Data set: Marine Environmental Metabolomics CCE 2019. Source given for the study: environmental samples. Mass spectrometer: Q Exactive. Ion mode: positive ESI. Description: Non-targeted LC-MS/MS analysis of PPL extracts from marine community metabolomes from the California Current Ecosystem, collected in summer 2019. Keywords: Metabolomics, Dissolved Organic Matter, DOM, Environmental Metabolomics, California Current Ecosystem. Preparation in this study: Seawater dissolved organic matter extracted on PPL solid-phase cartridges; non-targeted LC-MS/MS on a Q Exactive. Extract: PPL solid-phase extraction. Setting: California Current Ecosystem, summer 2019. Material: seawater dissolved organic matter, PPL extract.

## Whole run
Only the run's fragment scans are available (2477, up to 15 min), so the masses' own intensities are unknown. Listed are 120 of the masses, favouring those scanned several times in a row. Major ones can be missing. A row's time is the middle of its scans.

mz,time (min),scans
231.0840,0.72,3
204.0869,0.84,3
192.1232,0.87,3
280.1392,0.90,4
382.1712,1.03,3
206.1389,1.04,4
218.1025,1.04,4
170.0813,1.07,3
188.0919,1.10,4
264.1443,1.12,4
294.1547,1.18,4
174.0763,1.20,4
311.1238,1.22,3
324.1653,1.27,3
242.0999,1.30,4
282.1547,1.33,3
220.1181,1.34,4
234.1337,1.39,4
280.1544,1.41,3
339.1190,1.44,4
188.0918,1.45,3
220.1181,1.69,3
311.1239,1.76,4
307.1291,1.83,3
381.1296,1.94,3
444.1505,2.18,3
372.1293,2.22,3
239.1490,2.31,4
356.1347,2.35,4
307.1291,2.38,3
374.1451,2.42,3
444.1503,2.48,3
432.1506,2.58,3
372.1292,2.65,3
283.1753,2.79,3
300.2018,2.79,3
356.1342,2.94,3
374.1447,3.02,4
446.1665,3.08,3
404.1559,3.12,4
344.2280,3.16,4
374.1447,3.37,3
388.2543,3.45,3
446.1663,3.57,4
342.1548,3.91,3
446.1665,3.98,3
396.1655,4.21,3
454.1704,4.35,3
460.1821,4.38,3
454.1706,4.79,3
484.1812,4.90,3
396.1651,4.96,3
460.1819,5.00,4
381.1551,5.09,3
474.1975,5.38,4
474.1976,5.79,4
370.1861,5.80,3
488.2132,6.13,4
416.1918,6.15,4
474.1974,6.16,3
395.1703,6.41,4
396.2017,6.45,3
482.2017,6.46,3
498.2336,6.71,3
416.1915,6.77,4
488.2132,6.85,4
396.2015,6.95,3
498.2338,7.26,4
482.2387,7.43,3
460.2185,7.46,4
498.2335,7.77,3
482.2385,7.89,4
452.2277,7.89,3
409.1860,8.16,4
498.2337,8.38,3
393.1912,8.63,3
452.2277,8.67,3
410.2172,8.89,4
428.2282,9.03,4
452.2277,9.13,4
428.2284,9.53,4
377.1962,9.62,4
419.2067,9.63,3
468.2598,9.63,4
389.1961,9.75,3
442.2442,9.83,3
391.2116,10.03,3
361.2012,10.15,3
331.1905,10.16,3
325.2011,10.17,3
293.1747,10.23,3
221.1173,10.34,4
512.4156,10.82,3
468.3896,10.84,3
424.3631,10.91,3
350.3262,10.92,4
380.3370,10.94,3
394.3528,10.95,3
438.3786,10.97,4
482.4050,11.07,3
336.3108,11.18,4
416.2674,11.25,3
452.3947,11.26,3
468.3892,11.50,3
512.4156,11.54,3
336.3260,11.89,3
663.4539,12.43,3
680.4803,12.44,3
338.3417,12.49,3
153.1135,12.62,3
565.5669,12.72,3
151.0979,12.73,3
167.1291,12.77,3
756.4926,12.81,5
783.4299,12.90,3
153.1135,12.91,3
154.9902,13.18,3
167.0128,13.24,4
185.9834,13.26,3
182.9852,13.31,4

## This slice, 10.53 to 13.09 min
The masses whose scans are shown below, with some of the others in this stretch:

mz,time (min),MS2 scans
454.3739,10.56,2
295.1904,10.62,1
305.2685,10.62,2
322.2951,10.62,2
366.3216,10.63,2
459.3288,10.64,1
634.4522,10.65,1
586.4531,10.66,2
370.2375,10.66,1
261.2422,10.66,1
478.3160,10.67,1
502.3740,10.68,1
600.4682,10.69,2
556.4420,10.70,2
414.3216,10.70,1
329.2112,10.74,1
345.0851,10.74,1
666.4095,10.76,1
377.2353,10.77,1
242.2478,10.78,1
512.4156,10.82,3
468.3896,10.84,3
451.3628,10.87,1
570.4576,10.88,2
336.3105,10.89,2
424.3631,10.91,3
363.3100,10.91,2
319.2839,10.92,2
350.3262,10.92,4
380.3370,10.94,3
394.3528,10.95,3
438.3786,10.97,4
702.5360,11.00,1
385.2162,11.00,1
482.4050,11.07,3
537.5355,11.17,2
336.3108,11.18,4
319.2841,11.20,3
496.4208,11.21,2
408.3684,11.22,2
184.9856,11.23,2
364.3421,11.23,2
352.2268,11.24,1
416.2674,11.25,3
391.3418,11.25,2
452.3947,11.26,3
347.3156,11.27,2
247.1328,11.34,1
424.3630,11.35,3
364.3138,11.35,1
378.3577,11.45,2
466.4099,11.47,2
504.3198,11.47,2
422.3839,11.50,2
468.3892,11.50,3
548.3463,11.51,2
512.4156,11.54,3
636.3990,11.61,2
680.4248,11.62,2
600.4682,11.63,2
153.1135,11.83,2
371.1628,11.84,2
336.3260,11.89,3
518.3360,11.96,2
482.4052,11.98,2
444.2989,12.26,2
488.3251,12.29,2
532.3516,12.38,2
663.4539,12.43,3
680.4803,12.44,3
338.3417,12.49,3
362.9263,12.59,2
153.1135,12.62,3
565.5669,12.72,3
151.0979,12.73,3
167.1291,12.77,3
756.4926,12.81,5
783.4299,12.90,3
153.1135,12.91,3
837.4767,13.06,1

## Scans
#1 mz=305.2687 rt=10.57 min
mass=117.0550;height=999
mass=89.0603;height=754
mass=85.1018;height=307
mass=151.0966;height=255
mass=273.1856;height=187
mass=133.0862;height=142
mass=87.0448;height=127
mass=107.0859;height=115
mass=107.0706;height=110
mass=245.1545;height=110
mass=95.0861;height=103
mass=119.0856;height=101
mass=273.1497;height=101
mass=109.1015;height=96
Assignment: Likely formula C17H36O4 ([M+H]+, ion C17H37O4+). (p = 0.97). Likely class: Organooxygen compounds.
Peak formulas, by exact mass: m/z 85.1018 C6H13+; m/z 87.0448 C4H7O2+; m/z 95.0861 C7H11+; m/z 107.0706 C4H11O3+; m/z 107.0859 C8H11+; m/z 109.1015 C8H13+; m/z 117.0550 C5H9O3+; m/z 119.0856 C9H11+; m/z 151.0966 C6H15O4+
Structure candidates for C17H36O4 [M+H]+, most likely first: 2-[2-(2-undecoxyethoxy)ethoxy]ethanol, CCCCCCCCCCCOCCOCCOCCO 0.23; none of these 0.77

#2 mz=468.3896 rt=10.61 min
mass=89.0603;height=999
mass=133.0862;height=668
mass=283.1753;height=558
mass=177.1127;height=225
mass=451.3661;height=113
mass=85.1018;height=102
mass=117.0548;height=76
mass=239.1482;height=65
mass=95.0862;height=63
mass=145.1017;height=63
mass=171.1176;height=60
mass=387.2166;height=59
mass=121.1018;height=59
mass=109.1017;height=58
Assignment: Likely formula C24H50O7 ([M+NH4]+, ion C24H54NO7+). (p = 0.79). Likely class: Organooxygen compounds.
Peak formulas, by exact mass: m/z 85.1018 C6H13+; m/z 95.0862 C7H11+; m/z 109.1017 C8H13+; m/z 117.0548 C5H9O3+; m/z 121.1018 C9H13+; m/z 145.1017 C11H13+; m/z 171.1176 C13H15+; m/z 283.1753 C12H27O7+; m/z 451.3661 C24H51O7+ (NH3 lost)
Structure candidates for C24H50O7 [M+NH4]+, most likely first: Hexaethylene glycol monododecyl ether, CCCCCCCCCCCCOCCOCCOCCOCCOCCOCCO 0.38; CCCCCCCCCCC(C)OCCOCCOCCOCCOCCOCCO (in silico) 0.05; none of these 0.57

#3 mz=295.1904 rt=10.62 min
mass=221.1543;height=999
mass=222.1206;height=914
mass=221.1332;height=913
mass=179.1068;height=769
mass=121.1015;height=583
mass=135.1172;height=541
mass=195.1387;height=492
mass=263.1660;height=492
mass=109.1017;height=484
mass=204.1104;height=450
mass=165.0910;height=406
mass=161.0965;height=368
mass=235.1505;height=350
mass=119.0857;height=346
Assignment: Likely formula C17H26O4 ([M+H]+, ion C17H27O4+). (p = 0.75).
Peak formulas, by exact mass: m/z 109.1017 C8H13+; m/z 119.0857 C9H11+; m/z 121.1015 C9H13+; m/z 135.1172 C10H15+; m/z 161.0965 C11H13O+; m/z 165.0910 C10H13O2+; m/z 179.1068 C11H15O2+; m/z 195.1387 C12H19O2+; m/z 221.1543 C14H21O2+ (C3H6O2 lost); m/z 263.1660 C16H23O3+ (CH4O lost)

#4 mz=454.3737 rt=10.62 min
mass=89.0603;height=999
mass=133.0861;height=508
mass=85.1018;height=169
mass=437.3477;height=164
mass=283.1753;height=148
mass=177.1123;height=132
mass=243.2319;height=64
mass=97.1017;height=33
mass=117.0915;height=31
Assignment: [M+NH4]+ of C23H48O7; a weak lead is CCCCCCCCCCCOCCOCCOCCOCCOCCOCCO or something close to it. (p = 0.66). Likely class: Organooxygen compounds.
Peak formulas, by exact mass: m/z 85.1018 C6H13+; m/z 89.0603 C4H9O2+; m/z 133.0861 C6H13O3+; m/z 177.1123 C8H17O4+; m/z 243.2319 C15H31O2+; m/z 283.1753 C12H27O7+; m/z 437.3477 C23H49O7+ (NH3 lost)

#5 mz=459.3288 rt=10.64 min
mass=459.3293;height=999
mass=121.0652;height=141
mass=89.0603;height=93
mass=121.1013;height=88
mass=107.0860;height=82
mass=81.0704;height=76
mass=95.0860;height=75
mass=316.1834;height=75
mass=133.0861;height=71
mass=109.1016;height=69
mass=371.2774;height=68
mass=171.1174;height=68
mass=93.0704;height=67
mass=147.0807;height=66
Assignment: Appears at about the same time as scan 4, and together they fit one molecule, C23H48O7, as [M+NH4]+ there and [M+Na]+ here. The ion is then C23H48NaO7+.
Peak formulas, by exact mass: m/z 81.0704 C6H9+; m/z 89.0603 C4H9O2+; m/z 93.0704 C7H9+; m/z 95.0860 C7H11+; m/z 107.0860 C8H11+; m/z 109.1016 C8H13+; m/z 121.0652 C8H9O+; m/z 121.1013 C9H13+; m/z 133.0861 C6H13O3+; m/z 147.0807 C10H11O+; m/z 171.1174 C13H15+; m/z 371.2774 C19H40NaO5+ (C4H8O2 lost); m/z 459.3293 precursor

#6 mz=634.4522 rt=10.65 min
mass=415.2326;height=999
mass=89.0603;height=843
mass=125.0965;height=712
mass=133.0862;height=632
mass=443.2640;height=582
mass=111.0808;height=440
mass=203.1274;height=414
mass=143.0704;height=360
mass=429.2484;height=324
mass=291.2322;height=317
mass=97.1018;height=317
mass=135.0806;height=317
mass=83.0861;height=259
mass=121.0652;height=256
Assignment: The ion is C33H64NO10+. (p = 1.00).
Peak formulas, by exact mass: m/z 83.0861 C6H11+; m/z 89.0603 C4H9O2+; m/z 97.1018 C7H13+; m/z 111.0808 C7H11O+; m/z 121.0652 C8H9O+; m/z 125.0965 C8H13O+; m/z 133.0862 C6H13O3+; m/z 135.0806 C9H11O+; m/z 143.0704 C7H11O3+; m/z 291.2322 C19H31O2+

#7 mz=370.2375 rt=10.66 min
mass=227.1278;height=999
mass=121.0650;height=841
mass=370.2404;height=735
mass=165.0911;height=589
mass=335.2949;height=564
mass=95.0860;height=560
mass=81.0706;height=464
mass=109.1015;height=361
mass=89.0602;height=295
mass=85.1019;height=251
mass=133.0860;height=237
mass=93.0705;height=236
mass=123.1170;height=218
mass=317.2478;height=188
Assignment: Ion formula probably C23H32NO3+. (p = 0.75).
Peak formulas, by exact mass: m/z 81.0706 C6H9+; m/z 85.1019 C6H13+; m/z 93.0705 C7H9+; m/z 95.0860 C7H11+; m/z 109.1015 C8H13+; m/z 121.0650 C8H9O+; m/z 123.1170 C9H15+; m/z 165.0911 C10H13O2+; m/z 370.2404 precursor

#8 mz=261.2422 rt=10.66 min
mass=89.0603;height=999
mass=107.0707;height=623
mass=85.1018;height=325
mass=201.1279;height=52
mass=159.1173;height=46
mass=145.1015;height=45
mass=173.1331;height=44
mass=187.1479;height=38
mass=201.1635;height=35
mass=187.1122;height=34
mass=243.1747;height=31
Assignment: [M+H]+ of C15H32O3; a weak lead is 2-(2-undecoxyethoxy)ethanol, CCCCCCCCCCCOCCOCCO or something close to it. (p = 0.50).
Peak formulas, by exact mass: m/z 85.1018 C6H13+; m/z 107.0707 C4H11O3+
Structure candidates for C15H32O3 [M+H]+, most likely first: 2-(2-undecoxyethoxy)ethanol, CCCCCCCCCCCOCCOCCO 0.24; none of these 0.76

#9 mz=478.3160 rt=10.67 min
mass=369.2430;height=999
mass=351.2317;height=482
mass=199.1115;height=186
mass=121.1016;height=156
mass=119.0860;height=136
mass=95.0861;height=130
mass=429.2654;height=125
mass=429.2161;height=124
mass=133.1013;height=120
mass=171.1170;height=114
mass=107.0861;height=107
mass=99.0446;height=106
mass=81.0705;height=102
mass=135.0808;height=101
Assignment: Likely formula C27H40O6 ([M+NH4]+, ion C27H44NO6+). (p = 0.86).
Peak formulas, by exact mass: m/z 81.0705 C6H9+; m/z 95.0861 C7H11+; m/z 99.0446 C5H7O2+; m/z 107.0861 C8H11+; m/z 119.0860 C9H11+; m/z 121.1016 C9H13+; m/z 133.1013 C10H13+; m/z 135.0808 C9H11O+; m/z 171.1170 C13H15+; m/z 199.1115 C14H15O+; m/z 351.2317 C24H31O2+; m/z 369.2430 C24H33O3+; m/z 429.2654 C26H37O5+

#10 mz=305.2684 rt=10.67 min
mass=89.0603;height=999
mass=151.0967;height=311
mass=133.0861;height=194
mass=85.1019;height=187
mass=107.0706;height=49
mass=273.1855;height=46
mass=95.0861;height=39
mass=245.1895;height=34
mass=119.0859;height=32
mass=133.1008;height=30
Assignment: [M+H]+ of C17H36O4; a weak lead is 2-[2-(2-undecoxyethoxy)ethoxy]ethanol, CCCCCCCCCCCOCCOCCOCCO or something close to it. (p = 0.69). Likely class: Organooxygen compounds.
Peak formulas, by exact mass: m/z 85.1019 C6H13+; m/z 107.0706 C4H11O3+; m/z 151.0967 C6H15O4+

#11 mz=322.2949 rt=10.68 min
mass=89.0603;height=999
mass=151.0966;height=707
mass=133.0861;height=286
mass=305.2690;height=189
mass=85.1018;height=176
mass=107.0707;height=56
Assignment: Comes out with scan 10, and the two masses fit one molecule, C17H36O4, as [M+H]+ there and [M+NH4]+ here. [M+NH4]+ of C17H36O4; a weak lead is 2-[2-(2-undecoxyethoxy)ethoxy]ethanol, CCCCCCCCCCCOCCOCCOCCO or something close to it. (p = 0.69). Likely class: Organooxygen compounds.
Peak formulas, by exact mass: m/z 85.1018 C6H13+; m/z 107.0707 C4H11O3+; m/z 151.0966 C6H15O4+; m/z 305.2690 C17H37O4+ (NH3 lost)

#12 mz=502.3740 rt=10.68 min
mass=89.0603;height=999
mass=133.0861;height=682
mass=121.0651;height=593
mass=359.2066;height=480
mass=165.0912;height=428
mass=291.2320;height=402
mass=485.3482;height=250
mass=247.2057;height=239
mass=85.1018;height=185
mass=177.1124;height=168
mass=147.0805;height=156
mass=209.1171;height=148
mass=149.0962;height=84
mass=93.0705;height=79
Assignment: Likely formula C27H48O7 ([M+NH4]+, ion C27H52NO7+). (p = 0.99). Likely class: Benzene and substituted derivatives.
Peak formulas, by exact mass: m/z 85.1018 C6H13+; m/z 93.0705 C7H9+; m/z 121.0651 C8H9O+; m/z 147.0805 C10H11O+; m/z 149.0962 C10H13O+; m/z 165.0912 C10H13O2+; m/z 209.1171 C12H17O3+; m/z 247.2057 C17H27O+; m/z 359.2066 C18H31O7+; m/z 485.3482 C27H49O7+ (NH3 lost)
Structure candidates for C27H48O7 [M+NH4]+, most likely first: CCCCCCC(C)(C)c1ccc(OCCOCCOCCOCCOCCOCCO)cc1 0.21; CCCCCCCCCc1ccc(OCCOCCOCCOCCOCCOCCO)cc1 0.14; none of these 0.65

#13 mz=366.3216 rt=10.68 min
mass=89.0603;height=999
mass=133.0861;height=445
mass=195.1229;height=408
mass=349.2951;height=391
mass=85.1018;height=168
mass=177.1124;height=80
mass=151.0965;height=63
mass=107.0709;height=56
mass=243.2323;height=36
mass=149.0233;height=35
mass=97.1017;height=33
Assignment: [M+NH4]+ of C19H40O5; a weak lead is 2-[2-[2-(2-undecoxyethoxy)ethoxy]ethoxy]ethanol, CCCCCCCCCCCOCCOCCOCCOCCO or something close to it. (p = 0.51). Likely class: Organooxygen compounds.
Peak formulas, by exact mass: m/z 85.1018 C6H13+; m/z 107.0709 C4H11O3+; m/z 151.0965 C6H15O4+; m/z 195.1229 C8H19O5+; m/z 349.2951 C19H41O5+ (NH3 lost)
Structure candidates for C19H40O5 [M+NH4]+, most likely first: 2-[2-[2-(2-undecoxyethoxy)ethoxy]ethoxy]ethanol, CCCCCCCCCCCOCCOCCOCCOCCO 0.27; none of these 0.73

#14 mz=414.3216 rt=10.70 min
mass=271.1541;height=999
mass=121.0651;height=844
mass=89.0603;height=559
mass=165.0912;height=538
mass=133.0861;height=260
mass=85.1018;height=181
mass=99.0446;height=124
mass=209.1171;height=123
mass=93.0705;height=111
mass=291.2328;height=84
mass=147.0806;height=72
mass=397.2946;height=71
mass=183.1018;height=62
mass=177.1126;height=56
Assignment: Likely formula C23H40O5 ([M+NH4]+, ion C23H44NO5+). (p = 0.99).
Peak formulas, by exact mass: m/z 85.1018 C6H13+; m/z 93.0705 C7H9+; m/z 99.0446 C5H7O2+; m/z 121.0651 C8H9O+; m/z 147.0806 C10H11O+; m/z 165.0912 C10H13O2+; m/z 183.1018 C10H15O3+; m/z 209.1171 C12H17O3+; m/z 271.1541 C14H23O5+

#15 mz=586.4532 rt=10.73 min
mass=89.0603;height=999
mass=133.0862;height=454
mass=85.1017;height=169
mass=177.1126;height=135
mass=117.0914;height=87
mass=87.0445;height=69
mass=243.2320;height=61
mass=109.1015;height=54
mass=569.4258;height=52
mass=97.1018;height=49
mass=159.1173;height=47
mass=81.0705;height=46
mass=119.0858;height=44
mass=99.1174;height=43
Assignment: The ion is C29H64NO10+. (p = 1.00). Likely class: Organooxygen compounds.
Peak formulas, by exact mass: m/z 81.0705 C6H9+; m/z 85.1017 C6H13+; m/z 87.0445 C4H7O2+; m/z 89.0603 C4H9O2+; m/z 97.1018 C7H13+; m/z 99.1174 C7H15+; m/z 109.1015 C8H13+; m/z 117.0914 C6H13O2+; m/z 119.0858 C9H11+; m/z 133.0862 C6H13O3+; m/z 159.1173 C12H15+; m/z 177.1126 C8H17O4+; m/z 243.2320 C15H31O2+; m/z 569.4258 C29H61O10+ (NH3 lost)

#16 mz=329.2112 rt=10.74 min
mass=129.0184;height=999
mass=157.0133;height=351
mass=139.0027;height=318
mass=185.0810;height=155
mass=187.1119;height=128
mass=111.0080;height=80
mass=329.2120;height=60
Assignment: The ion is C21H29O3+. A better scan would help confirm this. Much of the strong signal is not assigned to this ion.

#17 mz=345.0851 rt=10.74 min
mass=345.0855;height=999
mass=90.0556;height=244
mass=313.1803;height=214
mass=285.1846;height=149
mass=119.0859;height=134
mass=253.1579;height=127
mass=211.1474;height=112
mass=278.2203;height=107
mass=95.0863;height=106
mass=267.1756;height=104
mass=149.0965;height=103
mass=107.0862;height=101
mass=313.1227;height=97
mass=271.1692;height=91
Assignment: Small ions: 149.0965 C10H13O+, 119.0859 C9H11+, 107.0862 C8H11+, 95.0863 C7H11+, 90.0556 C3H8NO2+.

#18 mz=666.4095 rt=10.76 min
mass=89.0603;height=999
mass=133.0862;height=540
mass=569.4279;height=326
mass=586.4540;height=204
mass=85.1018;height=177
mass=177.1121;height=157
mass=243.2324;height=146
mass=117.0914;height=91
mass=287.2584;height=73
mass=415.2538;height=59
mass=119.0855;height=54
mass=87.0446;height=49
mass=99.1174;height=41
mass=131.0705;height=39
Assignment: Likely formula C29H60O13S ([M+NH4]+, ion C29H64NO13S+). (p = 0.78). Likely class: Organic sulfuric acids and derivatives.
Peak formulas, by exact mass: m/z 85.1018 C6H13+; m/z 87.0446 C4H7O2+; m/z 89.0603 C4H9O2+; m/z 99.1174 C7H15+; m/z 117.0914 C6H13O2+; m/z 119.0855 C9H11+; m/z 133.0862 C6H13O3+; m/z 177.1121 C8H17O4+; m/z 243.2324 C15H31O2+; m/z 287.2584 C17H35O3+; m/z 415.2538 C18H39O10+; m/z 569.4279 C29H61O10+ (H3NO3S lost)
Structure candidates for C29H60O13S [M+NH4]+, most likely first: CCCCCCCCCCCOCCOCCOCCOCCOCCOCCOCCOCCOCCOS(=O)(=O)O (in silico) 0.15; none of these 0.85

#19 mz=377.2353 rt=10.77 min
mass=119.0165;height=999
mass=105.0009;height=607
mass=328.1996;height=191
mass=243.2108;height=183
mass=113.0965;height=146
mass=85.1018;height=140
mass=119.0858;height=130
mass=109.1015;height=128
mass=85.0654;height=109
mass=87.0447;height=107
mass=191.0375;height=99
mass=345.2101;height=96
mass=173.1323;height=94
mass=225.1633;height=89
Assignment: Likely formula C19H36O5S ([M+H]+, ion C19H37O5S+). (p = 0.85). Likely class: Carboxylic acids and derivatives. A better scan would help confirm this.
Peak formulas, by exact mass: m/z 85.0654 C5H9O+; m/z 85.1018 C6H13+; m/z 87.0447 C4H7O2+; m/z 105.0009 C3H5O2S+; m/z 109.1015 C8H13+; m/z 113.0965 C7H13O+; m/z 119.0165 C4H7O2S+; m/z 119.0858 C9H11+; m/z 173.1323 C13H17+; m/z 191.0375 C7H11O4S+; m/z 243.2108 C18H27+; m/z 345.2101 C18H33O4S+ (CH4O lost)

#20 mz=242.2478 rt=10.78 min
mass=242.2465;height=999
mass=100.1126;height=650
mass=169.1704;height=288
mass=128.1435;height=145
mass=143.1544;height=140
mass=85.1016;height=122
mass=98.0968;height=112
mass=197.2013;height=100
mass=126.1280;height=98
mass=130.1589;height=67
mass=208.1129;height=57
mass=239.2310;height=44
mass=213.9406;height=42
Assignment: Small ions: 169.1704 C10H21N2+, 130.1589 C8H20N+, 128.1435 C8H18N+, 126.1280 C8H16N+, 100.1126 C6H14N+, 98.0968 C6H12N+, 85.1016 C6H13+.

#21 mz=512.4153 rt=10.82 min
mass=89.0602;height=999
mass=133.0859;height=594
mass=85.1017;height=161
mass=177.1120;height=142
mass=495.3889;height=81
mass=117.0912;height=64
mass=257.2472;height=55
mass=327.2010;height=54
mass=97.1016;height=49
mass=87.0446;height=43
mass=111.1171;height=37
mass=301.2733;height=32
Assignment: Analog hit: Polidocanol | CCCCCCCCCCCCOCCOCCOCCOCCOCCOCCOCCOCCOCCO | [M+NH4]+ | delta -88.0524 | -C4H8O2. So [M+NH4]+ of C26H54O8. The link is tentative.
Peak formulas, by exact mass: m/z 85.1017 C6H13+; m/z 87.0446 C4H7O2+; m/z 89.0602 C4H9O2+; m/z 97.1016 C7H13+; m/z 111.1171 C8H15+; m/z 117.0912 C6H13O2+; m/z 133.0859 C6H13O3+; m/z 177.1120 C8H17O4+; m/z 495.3889 C26H55O8+ (NH3 lost)

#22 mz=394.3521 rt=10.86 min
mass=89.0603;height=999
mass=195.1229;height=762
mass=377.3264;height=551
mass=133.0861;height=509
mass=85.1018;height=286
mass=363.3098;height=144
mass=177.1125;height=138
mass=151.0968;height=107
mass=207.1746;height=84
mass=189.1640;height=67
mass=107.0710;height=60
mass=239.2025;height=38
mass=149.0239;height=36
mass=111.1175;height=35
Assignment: Likely formula C21H44O5 ([M+NH4]+, ion C21H48NO5+). (p = 0.93). Likely class: Organooxygen compounds.
Peak formulas, by exact mass: m/z 85.1018 C6H13+; m/z 107.0710 C4H11O3+; m/z 151.0968 C6H15O4+; m/z 189.1640 C14H21+; m/z 195.1229 C8H19O5+; m/z 207.1746 C14H23O+; m/z 377.3264 C21H45O5+ (NH3 lost)
Structure candidates for C21H44O5 [M+NH4]+, most likely first: 2-[2-[2-(2-tridecoxyethoxy)ethoxy]ethoxy]ethanol, CCCCCCCCCCCCCOCCOCCOCCOCCO 0.13; 2-[2-[2-(2-tridecan-7-yloxyethoxy)ethoxy]ethoxy]ethanol, CCCCCCC(CCCCCC)OCCOCCOCCOCCO 0.06; CCCCCCCCCCCC(C)OCCOCCOCCOCCO (in silico) 0.04; none of these 0.77

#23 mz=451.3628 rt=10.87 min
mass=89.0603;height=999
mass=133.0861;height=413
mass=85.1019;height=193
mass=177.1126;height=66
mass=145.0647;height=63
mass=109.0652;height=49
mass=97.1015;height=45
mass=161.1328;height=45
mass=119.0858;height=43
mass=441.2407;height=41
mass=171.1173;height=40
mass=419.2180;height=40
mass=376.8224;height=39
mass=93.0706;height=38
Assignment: This mass peaks at the same time as that of scan 2, and together they fit one molecule, C24H50O7, as [M+NH4]+ there and [M+H]+ here. [M+H]+ of C24H50O7; a weak lead is Hexaethylene glycol monododecyl ether, CCCCCCCCCCCCOCCOCCOCCOCCOCCOCCO or something close to it. (p = 0.54). Likely class: Organooxygen compounds.
Peak formulas, by exact mass: m/z 85.1019 C6H13+; m/z 97.1015 C7H13+; m/z 109.0652 C7H9O+; m/z 119.0858 C9H11+; m/z 145.0647 C10H9O+; m/z 161.1328 C12H17+; m/z 171.1173 C13H15+

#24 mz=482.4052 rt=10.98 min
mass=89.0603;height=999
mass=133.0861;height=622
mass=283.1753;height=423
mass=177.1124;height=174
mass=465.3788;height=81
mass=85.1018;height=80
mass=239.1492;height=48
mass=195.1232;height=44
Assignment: Likely formula C25H52O7 ([M+NH4]+, ion C25H56NO7+). (p = 0.88). Likely class: Organooxygen compounds.
Peak formulas, by exact mass: m/z 85.1018 C6H13+; m/z 195.1232 C8H19O5+; m/z 239.1492 C10H23O6+; m/z 283.1753 C12H27O7+; m/z 465.3788 C25H53O7+ (NH3 lost)
Structure candidates for C25H52O7 [M+NH4]+, most likely first: CCCCCCCCCCCCCOCCOCCOCCOCCOCCOCCO 0.27; CCCCCCCCCCCC(C)OCCOCCOCCOCCOCCOCCO (in silico) 0.08; none of these 0.65

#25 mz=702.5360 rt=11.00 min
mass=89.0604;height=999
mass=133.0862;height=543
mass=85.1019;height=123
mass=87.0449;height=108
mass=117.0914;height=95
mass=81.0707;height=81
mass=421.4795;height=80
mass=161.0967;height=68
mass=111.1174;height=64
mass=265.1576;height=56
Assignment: Likely formula C35H72O12 ([M+NH4]+, ion C35H76NO12+). (p = 0.77).
Peak formulas, by exact mass: m/z 81.0707 C6H9+; m/z 85.1019 C6H13+; m/z 87.0449 C4H7O2+; m/z 89.0604 C4H9O2+; m/z 111.1174 C8H15+; m/z 117.0914 C6H13O2+; m/z 133.0862 C6H13O3+; m/z 161.0967 C11H13O+
Structure candidates for C35H72O12 [M+NH4]+, most likely first: CCCCCCCCCCCCCOCCOCCOCCOCCOCCOCCOCCOCCOCCOCCOCCO 0.47; CC(C)CCCCCCCCCCOCCOCCOCCOCCOCCOCCOCCOCCOCCOCCOCCO 0.04; none of these 0.49

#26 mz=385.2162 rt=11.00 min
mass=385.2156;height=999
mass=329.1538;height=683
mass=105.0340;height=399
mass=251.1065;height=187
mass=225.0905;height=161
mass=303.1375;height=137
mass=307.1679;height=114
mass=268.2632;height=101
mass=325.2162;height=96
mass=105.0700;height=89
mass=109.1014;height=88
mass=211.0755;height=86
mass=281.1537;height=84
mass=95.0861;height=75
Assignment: Ion formula probably C27H29O2+. (p = 0.53).
Peak formulas, by exact mass: m/z 95.0861 C7H11+; m/z 105.0340 C7H5O+; m/z 105.0700 C8H9+; m/z 109.1014 C8H13+; m/z 211.0755 C14H11O2+; m/z 251.1065 C17H15O2+; m/z 281.1537 C19H21O2+; m/z 329.1538 C23H21O2+ (C4H8 lost); m/z 385.2156 precursor

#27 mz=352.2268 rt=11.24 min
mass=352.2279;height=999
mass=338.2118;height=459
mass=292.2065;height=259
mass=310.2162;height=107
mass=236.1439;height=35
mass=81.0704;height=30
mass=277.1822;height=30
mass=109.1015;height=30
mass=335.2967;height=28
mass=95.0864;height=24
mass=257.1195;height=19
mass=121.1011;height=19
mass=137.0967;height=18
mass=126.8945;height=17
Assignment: Likely formula C23H29NO2 ([M+H]+, ion C23H30NO2+). (p = 0.77).
Peak formulas, by exact mass: m/z 81.0704 C6H9+; m/z 95.0864 C7H11+; m/z 109.1015 C8H13+; m/z 121.1011 C9H13+; m/z 236.1439 C17H18N+; m/z 292.2065 C21H26N+ (C2H4O2 lost); m/z 338.2118 C22H28NO2+ (CH2 lost); m/z 352.2279 precursor

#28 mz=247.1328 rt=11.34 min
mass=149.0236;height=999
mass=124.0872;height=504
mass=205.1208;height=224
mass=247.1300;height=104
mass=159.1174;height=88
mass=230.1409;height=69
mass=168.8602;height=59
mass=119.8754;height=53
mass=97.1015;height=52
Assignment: Small ions: 159.1174 C12H15+, 124.0872 C6H10N3+, 97.1015 C7H13+.

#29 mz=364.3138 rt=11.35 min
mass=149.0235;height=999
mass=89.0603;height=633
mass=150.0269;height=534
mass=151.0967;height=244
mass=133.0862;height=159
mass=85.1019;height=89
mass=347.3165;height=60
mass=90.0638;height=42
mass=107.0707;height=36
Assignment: Ion formula probably C20H43O5+. The selected precursor is its M+1 isotope peak.

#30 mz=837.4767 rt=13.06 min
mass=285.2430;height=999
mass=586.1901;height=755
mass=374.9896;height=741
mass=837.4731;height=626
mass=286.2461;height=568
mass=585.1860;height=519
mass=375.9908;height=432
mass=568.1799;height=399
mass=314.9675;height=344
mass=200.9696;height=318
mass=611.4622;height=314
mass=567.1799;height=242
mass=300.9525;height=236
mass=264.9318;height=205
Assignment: Unknown.

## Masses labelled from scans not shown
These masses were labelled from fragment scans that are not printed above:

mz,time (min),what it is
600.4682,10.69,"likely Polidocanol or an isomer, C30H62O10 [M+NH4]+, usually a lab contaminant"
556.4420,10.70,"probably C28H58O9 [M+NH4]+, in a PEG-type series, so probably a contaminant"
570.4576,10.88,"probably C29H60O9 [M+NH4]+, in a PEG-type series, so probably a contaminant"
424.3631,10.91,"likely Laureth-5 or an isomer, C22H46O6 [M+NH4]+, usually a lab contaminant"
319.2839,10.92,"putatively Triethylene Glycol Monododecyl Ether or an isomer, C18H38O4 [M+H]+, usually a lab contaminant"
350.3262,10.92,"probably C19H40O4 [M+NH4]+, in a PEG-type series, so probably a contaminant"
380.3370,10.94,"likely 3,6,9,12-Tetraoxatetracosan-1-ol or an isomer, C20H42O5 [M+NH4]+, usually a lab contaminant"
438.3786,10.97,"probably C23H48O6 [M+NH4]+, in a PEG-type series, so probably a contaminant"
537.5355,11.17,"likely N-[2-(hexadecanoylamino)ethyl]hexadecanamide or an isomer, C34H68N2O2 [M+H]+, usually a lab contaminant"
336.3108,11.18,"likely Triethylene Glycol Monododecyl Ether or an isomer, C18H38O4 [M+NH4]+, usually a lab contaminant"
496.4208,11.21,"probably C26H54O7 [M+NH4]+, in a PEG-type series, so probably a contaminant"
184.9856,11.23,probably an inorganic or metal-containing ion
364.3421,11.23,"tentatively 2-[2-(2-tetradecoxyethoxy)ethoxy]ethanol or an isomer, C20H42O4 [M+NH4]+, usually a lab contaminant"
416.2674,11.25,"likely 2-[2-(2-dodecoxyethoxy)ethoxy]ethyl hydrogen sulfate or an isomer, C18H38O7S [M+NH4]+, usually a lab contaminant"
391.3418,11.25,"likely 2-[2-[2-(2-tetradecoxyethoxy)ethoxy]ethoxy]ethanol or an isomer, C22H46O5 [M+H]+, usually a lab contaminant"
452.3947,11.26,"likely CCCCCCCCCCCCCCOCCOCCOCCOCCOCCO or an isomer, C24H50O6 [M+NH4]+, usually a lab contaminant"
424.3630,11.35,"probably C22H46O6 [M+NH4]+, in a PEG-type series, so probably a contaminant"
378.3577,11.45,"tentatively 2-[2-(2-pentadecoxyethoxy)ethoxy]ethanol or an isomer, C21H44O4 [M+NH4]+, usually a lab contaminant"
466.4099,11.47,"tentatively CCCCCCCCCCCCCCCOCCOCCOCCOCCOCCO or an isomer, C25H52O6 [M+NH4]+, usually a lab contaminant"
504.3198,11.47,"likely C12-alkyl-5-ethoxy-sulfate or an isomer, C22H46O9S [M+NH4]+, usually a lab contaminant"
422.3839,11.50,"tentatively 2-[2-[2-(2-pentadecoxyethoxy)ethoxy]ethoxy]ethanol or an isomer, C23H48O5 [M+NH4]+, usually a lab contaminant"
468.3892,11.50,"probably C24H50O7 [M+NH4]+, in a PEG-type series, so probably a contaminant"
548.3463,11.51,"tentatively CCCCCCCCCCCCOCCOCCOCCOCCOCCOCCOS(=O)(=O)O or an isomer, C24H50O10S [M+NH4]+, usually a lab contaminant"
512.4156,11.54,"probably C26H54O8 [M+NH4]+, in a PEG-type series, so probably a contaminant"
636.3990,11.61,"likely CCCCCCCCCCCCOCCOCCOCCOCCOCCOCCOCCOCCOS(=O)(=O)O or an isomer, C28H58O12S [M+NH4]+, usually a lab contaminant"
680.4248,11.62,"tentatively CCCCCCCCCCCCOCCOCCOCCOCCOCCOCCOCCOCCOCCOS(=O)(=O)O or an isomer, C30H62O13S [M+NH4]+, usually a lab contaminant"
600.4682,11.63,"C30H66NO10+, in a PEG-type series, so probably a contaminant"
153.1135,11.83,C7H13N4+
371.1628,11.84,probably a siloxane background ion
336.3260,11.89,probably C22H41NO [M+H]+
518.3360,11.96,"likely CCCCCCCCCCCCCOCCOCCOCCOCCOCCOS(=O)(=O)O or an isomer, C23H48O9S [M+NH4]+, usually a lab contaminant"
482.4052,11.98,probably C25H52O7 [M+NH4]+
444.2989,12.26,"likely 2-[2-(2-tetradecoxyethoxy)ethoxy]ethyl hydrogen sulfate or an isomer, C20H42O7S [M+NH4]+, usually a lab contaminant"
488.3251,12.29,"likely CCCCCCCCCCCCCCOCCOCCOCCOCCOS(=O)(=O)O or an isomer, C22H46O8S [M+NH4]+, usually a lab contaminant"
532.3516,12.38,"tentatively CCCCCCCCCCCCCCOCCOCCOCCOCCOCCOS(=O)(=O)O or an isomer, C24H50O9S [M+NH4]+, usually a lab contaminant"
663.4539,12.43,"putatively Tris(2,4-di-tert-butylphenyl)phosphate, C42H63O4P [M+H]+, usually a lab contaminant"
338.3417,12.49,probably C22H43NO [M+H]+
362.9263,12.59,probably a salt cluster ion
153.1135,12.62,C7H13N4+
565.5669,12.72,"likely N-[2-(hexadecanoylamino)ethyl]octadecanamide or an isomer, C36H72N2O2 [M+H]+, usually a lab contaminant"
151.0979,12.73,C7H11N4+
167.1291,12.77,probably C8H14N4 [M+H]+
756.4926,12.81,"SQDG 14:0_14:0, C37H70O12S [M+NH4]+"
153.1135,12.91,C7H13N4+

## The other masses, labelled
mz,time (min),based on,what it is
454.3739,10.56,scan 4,"tentatively CCCCCCCCCCCOCCOCCOCCOCCOCCOCCO or an isomer, C23H48O7 [M+NH4]+, usually a lab contaminant"
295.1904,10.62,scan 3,probably C17H26O4 [M+H]+
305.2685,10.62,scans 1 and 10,"tentatively 2-[2-(2-undecoxyethoxy)ethoxy]ethanol or an isomer, C17H36O4 [M+H]+, usually a lab contaminant"
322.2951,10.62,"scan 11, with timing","probably [M+NH4]+ of the molecule that gives 305.2685 (tentatively 2-[2-(2-undecoxyethoxy)ethoxy]ethanol or an isomer), usually a lab contaminant"
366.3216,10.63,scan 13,"tentatively 2-[2-[2-(2-undecoxyethoxy)ethoxy]ethoxy]ethanol or an isomer, C19H40O5 [M+NH4]+, usually a lab contaminant"
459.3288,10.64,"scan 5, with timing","probably [M+Na]+ of the molecule that gives 454.3739 (tentatively CCCCCCCCCCCOCCOCCOCCOCCOCCOCCO or an isomer), usually a lab contaminant"
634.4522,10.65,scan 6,C33H64NO10+
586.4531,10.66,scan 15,"C29H64NO10+, in a PEG-type series, so probably a contaminant"
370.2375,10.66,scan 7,tentatively C23H32NO3+
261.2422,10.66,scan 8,"tentatively 2-(2-undecoxyethoxy)ethanol or an isomer, C15H32O3 [M+H]+, usually a lab contaminant"
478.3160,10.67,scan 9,probably C27H40O6 [M+NH4]+
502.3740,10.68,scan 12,probably C27H48O7 [M+NH4]+
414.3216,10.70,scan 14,probably C23H40O5 [M+NH4]+
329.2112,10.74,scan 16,probably C21H29O3+ (the spectrum may be mixed)
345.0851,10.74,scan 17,no label
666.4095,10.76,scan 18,probably C29H60O13S [M+NH4]+
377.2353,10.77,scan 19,probably C19H36O5S [M+H]+
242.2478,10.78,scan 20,no label
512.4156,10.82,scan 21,"probably C26H54O8 [M+NH4]+, in a PEG-type series, so probably a contaminant"
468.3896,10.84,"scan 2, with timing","probably [M+NH4]+ of the molecule that gives 451.3628 (tentatively Hexaethylene glycol monododecyl ether or an isomer), usually a lab contaminant"
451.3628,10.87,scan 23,"tentatively Hexaethylene glycol monododecyl ether or an isomer, C24H50O7 [M+H]+, usually a lab contaminant"
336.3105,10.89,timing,"probably [M+NH4]+ of the molecule that gives 319.2839 (putatively Triethylene Glycol Monododecyl Ether or an isomer), usually a lab contaminant"
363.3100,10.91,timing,"probably [M+H]+ of the molecule that gives 380.3370 (likely 3,6,9,12-Tetraoxatetracosan-1-ol or an isomer), usually a lab contaminant"
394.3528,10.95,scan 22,"probably C21H44O5 [M+NH4]+, in a PEG-type series, so probably a contaminant"
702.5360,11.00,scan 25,probably C35H72O12 [M+NH4]+
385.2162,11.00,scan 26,tentatively C27H29O2+
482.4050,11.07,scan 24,"probably C25H52O7 [M+NH4]+, in a PEG-type series, so probably a contaminant"
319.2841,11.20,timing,"probably [M+H]+ of the molecule that gives 336.3108 (likely Triethylene Glycol Monododecyl Ether or an isomer), usually a lab contaminant"
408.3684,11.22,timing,"probably [M+NH4]+ of the molecule that gives 391.3418 (C22H46O5), usually a lab contaminant"
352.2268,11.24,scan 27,probably C23H29NO2 [M+H]+
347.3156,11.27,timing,"probably [M+H]+ of the molecule that gives 364.3421 (tentatively 2-[2-(2-tetradecoxyethoxy)ethoxy]ethanol or an isomer), usually a lab contaminant"
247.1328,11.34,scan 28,no label
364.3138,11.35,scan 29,perhaps an isotope peak of C20H43O5+
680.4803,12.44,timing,"probably [M+NH4]+ of the molecule that gives 663.4539 (putatively Tris(2,4-di-tert-butylphenyl)phosphate), usually a lab contaminant"
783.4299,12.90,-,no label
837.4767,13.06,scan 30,no label

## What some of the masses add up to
- At 10.56 min, 2 masses probably come from one molecule, tentatively CCCCCCCCCCCOCCOCCOCCOCCOCCOCCO or an isomer (C23H48O7), usually a lab contaminant: 454.3739 [M+NH4]+ and 459.3288 [M+Na]+.
- At 10.62 min, 2 masses probably come from one molecule, tentatively 2-[2-(2-undecoxyethoxy)ethoxy]ethanol or an isomer (C17H36O4), usually a lab contaminant: 305.2685 [M+H]+ and 322.2951 [M+NH4]+.
- At 10.87 min, 2 masses probably come from one molecule, tentatively Hexaethylene glycol monododecyl ether or an isomer (C24H50O7), usually a lab contaminant: 451.3628 [M+H]+ and 468.3896 [M+NH4]+.
- At 10.92 min, 2 masses probably come from one molecule, putatively Triethylene Glycol Monododecyl Ether or an isomer (C18H38O4), usually a lab contaminant: 319.2839 [M+H]+ and 336.3105 [M+NH4]+.
- At 10.94 min, 2 masses probably come from one molecule, likely 3,6,9,12-Tetraoxatetracosan-1-ol or an isomer (C20H42O5), usually a lab contaminant: 380.3370 [M+NH4]+ and 363.3100 [M+H]+.
- At 11.18 min, 2 masses probably come from one molecule, likely Triethylene Glycol Monododecyl Ether or an isomer (C18H38O4), usually a lab contaminant: 336.3108 [M+NH4]+ and 319.2841 [M+H]+.
- At 11.23 min, 2 masses probably come from one molecule, tentatively 2-[2-(2-tetradecoxyethoxy)ethoxy]ethanol or an isomer (C20H42O4), usually a lab contaminant: 364.3421 [M+NH4]+ and 347.3156 [M+H]+.
- At 11.25 min, 2 masses probably come from one molecule, likely 2-[2-[2-(2-tetradecoxyethoxy)ethoxy]ethoxy]ethanol or an isomer (C22H46O5), usually a lab contaminant: 391.3418 [M+H]+ and 408.3684 [M+NH4]+.
- At 12.43 min, 2 masses probably come from one molecule, putatively Tris(2,4-di-tert-butylphenyl)phosphate (C42H63O4P), usually a lab contaminant: 663.4539 [M+H]+ and 680.4803 [M+NH4]+.